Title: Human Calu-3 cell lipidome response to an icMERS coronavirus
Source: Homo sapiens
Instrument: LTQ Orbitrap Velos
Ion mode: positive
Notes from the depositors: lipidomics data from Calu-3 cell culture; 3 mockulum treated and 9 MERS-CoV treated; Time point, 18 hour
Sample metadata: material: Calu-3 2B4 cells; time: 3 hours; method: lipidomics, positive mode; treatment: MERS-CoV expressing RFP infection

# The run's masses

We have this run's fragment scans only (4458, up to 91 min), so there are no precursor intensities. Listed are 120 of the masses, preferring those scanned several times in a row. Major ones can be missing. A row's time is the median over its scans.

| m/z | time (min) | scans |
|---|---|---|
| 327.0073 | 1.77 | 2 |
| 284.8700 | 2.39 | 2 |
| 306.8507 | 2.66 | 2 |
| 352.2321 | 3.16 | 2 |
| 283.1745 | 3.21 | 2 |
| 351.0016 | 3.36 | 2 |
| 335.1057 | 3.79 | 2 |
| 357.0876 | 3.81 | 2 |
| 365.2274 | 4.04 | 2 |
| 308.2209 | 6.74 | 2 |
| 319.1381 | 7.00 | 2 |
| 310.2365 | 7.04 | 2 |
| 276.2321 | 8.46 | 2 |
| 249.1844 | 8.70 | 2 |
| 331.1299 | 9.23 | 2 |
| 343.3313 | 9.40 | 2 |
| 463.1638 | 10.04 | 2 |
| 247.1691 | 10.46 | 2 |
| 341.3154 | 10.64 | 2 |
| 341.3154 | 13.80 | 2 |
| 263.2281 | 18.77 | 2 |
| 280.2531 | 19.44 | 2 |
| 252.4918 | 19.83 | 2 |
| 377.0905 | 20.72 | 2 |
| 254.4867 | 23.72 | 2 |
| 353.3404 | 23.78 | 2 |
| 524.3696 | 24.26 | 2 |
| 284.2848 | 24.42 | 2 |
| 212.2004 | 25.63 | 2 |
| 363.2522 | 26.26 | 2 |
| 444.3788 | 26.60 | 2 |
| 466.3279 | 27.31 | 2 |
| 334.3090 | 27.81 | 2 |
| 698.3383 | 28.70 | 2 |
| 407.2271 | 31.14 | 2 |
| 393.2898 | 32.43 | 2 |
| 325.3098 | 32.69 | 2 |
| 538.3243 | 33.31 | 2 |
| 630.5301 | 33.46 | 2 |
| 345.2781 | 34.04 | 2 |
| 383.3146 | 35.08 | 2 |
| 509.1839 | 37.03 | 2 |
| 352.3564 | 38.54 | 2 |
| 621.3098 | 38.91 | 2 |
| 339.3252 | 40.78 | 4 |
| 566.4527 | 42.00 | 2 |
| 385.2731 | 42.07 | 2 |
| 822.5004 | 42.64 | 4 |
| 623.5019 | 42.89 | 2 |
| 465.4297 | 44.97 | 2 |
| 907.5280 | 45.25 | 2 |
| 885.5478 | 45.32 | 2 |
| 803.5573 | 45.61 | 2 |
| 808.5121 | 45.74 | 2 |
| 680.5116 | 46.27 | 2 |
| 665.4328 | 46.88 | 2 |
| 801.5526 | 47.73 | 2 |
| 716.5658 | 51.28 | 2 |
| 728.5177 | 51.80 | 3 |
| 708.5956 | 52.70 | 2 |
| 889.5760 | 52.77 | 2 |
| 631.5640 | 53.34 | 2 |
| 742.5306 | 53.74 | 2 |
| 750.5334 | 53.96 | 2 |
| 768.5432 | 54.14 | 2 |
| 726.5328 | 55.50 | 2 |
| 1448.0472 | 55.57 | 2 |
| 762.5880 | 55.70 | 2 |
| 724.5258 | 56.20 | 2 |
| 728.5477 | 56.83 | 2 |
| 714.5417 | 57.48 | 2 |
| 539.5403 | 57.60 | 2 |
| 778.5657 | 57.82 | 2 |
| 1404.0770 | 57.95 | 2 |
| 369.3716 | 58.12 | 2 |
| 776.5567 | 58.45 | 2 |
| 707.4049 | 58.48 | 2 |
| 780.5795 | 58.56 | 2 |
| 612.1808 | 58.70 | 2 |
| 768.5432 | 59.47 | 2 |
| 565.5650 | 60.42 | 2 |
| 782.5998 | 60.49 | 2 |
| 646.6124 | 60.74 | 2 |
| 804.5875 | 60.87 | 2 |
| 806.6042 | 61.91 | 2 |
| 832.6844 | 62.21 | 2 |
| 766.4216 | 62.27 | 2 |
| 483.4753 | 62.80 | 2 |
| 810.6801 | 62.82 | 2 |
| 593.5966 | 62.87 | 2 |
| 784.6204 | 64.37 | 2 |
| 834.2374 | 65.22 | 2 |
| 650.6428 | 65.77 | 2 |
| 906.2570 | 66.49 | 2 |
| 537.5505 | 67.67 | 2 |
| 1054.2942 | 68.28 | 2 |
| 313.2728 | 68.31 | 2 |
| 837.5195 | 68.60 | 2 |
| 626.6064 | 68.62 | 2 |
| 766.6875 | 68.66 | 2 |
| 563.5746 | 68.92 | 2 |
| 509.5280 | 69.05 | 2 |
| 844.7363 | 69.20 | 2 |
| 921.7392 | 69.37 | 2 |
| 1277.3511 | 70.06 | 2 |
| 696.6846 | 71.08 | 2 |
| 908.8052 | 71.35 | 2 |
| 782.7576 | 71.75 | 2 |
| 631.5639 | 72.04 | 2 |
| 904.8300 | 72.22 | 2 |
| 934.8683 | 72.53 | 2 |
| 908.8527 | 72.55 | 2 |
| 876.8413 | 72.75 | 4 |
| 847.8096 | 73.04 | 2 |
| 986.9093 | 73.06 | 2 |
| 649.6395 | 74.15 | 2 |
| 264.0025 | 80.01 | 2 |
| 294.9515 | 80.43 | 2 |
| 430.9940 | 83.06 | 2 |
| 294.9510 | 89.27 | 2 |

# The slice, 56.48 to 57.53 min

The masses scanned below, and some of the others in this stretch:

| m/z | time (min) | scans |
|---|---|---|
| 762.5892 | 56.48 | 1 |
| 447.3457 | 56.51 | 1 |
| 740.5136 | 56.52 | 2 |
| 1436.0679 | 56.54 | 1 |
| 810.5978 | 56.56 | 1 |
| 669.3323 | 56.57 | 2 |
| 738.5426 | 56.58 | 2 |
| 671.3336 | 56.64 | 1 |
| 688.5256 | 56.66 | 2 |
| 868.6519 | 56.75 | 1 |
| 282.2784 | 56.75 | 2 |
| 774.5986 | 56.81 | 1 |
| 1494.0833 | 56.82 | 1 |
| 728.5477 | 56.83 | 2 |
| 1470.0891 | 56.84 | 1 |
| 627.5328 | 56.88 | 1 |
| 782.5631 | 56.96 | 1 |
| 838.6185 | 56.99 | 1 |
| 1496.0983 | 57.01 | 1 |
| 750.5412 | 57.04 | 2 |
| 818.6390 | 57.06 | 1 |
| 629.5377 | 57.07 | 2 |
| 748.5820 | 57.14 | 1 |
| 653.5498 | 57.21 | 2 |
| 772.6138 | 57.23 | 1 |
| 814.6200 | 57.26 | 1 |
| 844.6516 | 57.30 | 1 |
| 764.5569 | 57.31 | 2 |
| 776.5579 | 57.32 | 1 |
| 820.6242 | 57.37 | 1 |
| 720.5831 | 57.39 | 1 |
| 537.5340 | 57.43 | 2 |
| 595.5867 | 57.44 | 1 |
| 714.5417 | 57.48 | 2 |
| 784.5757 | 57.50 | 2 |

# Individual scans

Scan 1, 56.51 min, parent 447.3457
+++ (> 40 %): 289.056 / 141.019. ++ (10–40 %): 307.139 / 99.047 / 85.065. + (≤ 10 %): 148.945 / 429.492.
Tentative composition C28H47O4+. A better scan would help confirm this. Much of the strong signal is not assigned to this ion.

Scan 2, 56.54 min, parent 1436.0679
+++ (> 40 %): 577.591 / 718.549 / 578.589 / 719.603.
Tentative composition C78H153N2O16P2+. Another ion of the same compound would help confirm this. Much of the strong signal is not assigned to this ion.

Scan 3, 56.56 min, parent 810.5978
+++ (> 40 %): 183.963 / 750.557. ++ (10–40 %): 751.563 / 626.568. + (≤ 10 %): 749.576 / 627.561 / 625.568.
Likely the lipid PC 38:4 (C46H84NO8P, [M+H]+). Estimated probability 0.83.
Peak assignments:
- m/z 751.563 C44H80O7P+ (loss of C2H5NO)
- m/z 750.557 C44H79O7P+•
- m/z 626.568 C45H72N+
- m/z 183.963 C2H3NO7P+

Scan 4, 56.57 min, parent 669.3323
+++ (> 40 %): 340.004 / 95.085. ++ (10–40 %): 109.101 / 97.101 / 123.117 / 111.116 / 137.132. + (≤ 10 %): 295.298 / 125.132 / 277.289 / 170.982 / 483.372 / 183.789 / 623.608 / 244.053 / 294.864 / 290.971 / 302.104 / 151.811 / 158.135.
Fragments with one fitting formula: 137.132 C10H17+, 125.132 C9H17+, 123.117 C9H15+, 111.116 C8H15+, 109.101 C8H13+, 97.101 C7H13+, 95.085 C7H11+. Formula: undetermined. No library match.

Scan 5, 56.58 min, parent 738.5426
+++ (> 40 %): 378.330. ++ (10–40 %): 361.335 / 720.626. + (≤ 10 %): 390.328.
Composition C42H77NO7P+; not identified further. A better scan would help confirm this.

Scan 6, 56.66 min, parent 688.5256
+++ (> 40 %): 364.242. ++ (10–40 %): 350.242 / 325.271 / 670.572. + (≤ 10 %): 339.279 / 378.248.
Composition C38H75NO7P+; not identified further. A better scan would help confirm this.

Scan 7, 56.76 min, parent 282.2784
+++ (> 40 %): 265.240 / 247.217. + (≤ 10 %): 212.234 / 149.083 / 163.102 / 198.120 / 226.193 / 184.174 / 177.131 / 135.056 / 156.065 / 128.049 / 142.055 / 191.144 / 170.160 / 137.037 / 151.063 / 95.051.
Composition C18H36NO+; not identified further. A better scan would help confirm this.

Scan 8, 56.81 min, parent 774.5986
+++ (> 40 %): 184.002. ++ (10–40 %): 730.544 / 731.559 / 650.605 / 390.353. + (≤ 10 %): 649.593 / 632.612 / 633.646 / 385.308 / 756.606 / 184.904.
Tentative composition C43H85NO8P+.

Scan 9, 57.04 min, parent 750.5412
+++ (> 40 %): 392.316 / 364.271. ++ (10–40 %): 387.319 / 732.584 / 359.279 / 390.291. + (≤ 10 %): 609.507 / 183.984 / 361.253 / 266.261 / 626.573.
Tentative composition C43H77NO7P+. A better scan would help confirm this.

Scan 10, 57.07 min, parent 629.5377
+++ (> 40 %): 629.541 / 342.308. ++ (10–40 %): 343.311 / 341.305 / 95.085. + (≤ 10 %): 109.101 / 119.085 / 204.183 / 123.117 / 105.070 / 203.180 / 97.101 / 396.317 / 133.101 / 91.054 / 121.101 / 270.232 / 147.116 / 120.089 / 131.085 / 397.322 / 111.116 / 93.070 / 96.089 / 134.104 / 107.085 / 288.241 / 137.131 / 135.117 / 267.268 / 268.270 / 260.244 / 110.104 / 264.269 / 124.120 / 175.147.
Fragments with one fitting formula: 147.116 C11H15+, 135.117 C10H15+, 133.101 C10H13+, 131.085 C10H11+, 123.117 C9H15+, 121.101 C9H13+, 119.085 C9H11+, 111.116 C8H15+, 109.101 C8H13+, 107.085 C8H11+, 105.070 C8H9+, 97.101 C7H13+, 95.085 C7H11+, 93.070 C7H9+, 91.054 C7H7+. Formula: undetermined. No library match.

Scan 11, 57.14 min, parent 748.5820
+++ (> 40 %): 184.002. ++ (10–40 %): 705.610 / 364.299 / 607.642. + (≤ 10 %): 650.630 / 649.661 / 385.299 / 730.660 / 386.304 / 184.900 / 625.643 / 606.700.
Tentative composition C41H83NO8P+.

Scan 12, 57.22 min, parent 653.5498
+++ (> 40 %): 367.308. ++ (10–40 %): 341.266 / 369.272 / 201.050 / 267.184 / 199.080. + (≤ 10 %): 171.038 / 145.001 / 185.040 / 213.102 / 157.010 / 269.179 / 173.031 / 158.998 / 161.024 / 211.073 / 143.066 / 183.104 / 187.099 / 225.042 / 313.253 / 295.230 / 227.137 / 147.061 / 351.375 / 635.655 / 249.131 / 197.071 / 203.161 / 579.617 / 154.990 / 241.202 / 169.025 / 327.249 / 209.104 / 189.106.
Composition C43H73O4+; not identified further. A better scan would help confirm this.

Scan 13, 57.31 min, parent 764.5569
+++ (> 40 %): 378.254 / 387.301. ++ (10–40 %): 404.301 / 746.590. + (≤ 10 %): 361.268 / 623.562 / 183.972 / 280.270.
Composition C44H79NO7P+; not identified further. Estimated probability 0.98. Class: Glycerophospholipids. A better scan would help confirm this.
Peak assignments:
- m/z 387.301 C22H44O3P+

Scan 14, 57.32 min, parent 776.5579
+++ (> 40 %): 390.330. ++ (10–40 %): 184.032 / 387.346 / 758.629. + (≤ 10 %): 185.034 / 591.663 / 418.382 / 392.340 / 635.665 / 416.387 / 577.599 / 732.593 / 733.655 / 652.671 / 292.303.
Tentative composition C45H79NO7P+. A better scan would help confirm this.

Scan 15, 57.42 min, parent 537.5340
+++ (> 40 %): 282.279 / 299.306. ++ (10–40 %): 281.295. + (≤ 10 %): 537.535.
[M+H]+ of C34H68N2O2; probably N-[2-(hexadecanoylamino)ethyl]hexadecanamide, CCCCCCCCCCCCCCCC(=O)NCCNC(=O)CCCCCCCCCCCCCCC or a near isomer. Estimated probability 0.73. Class: Fatty Acyls.
Peak assignments:
- m/z 537.535 C34H69N2O2+ precursor
- m/z 299.306 C18H39N2O+
- m/z 282.279 C18H36NO+
- m/z 281.295 C18H37N2+

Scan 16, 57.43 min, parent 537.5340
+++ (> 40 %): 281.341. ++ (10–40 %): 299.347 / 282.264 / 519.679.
Composition C34H69N2O2+; not identified further. A better scan would help confirm this. Much of the strong signal is not assigned to this ion.

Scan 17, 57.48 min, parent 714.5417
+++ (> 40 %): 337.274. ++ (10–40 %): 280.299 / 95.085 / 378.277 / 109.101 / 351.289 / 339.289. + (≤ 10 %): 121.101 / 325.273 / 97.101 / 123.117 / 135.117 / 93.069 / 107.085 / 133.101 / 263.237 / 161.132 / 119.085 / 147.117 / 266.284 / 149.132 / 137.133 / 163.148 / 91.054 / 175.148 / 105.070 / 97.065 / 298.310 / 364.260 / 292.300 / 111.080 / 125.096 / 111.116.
Composition C40H77NO7P+; not identified further. Estimated probability 0.99. Class: Glycerophospholipids.
Peak assignments:
- m/z 378.277 C19H41NO4P+
- m/z 351.289 C22H39O3+
- m/z 339.289 C21H39O3+
- m/z 337.274 C21H37O3+
- m/z 325.273 C20H37O3+
- m/z 280.299 C19H38N+
- m/z 266.284 C18H36N+
- m/z 263.237 C18H31O+
- m/z 161.132 C12H17+
- m/z 147.117 C11H15+
- m/z 135.117 C10H15+
- m/z 133.101 C10H13+
- m/z 123.117 C9H15+
- m/z 121.101 C9H13+
- m/z 119.085 C9H11+
- m/z 109.101 C8H13+
- m/z 107.085 C8H11+
- m/z 97.101 C7H13+
- m/z 95.085 C7H11+
- m/z 93.069 C7H9+

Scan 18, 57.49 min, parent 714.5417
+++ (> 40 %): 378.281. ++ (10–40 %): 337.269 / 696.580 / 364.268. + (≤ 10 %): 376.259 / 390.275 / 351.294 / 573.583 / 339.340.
Tentative composition C40H77NO7P+.

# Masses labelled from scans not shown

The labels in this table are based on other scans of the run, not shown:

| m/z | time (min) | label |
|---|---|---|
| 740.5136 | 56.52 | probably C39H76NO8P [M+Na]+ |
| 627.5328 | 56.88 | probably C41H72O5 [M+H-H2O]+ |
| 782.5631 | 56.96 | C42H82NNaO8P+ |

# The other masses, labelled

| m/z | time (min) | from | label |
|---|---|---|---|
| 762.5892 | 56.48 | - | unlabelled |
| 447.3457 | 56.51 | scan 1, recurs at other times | tentatively C28H47O4+ (the spectrum may be mixed) (perhaps background, or a peak's tail) |
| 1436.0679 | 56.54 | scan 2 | tentatively C78H153N2O16P2+ (the spectrum may be mixed) |
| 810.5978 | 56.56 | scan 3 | likely PC 38:4, C46H84NO8P [M+H]+ |
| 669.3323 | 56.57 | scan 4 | unlabelled |
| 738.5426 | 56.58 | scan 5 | probably C42H77NO7P+ |
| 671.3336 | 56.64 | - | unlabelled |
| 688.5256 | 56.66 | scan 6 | probably C38H75NO7P+ |
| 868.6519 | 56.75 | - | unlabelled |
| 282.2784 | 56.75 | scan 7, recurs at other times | probably C18H36NO+ (perhaps background, or a peak's tail) |
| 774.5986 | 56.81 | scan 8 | tentatively C43H85NO8P+ |
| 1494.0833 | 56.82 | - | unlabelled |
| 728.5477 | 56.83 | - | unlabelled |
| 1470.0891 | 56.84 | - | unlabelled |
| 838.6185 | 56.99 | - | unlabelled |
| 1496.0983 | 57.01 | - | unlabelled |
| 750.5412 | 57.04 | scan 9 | tentatively C43H77NO7P+ |
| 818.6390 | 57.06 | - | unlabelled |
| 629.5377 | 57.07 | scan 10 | unlabelled |
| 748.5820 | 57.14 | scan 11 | tentatively C41H83NO8P+ |
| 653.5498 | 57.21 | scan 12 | probably C43H73O4+ |
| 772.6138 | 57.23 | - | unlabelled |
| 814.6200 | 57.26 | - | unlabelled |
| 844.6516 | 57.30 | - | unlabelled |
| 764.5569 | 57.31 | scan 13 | probably C44H79NO7P+ |
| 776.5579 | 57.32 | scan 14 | tentatively C45H79NO7P+ |
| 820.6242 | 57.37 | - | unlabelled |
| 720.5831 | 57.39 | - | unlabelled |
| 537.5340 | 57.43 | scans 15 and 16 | likely N-[2-(hexadecanoylamino)ethyl]hexadecanamide or an isomer, C34H68N2O2 [M+H]+, usually a lab contaminant |
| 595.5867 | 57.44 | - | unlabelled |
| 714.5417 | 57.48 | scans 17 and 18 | C40H77NO7P+ |
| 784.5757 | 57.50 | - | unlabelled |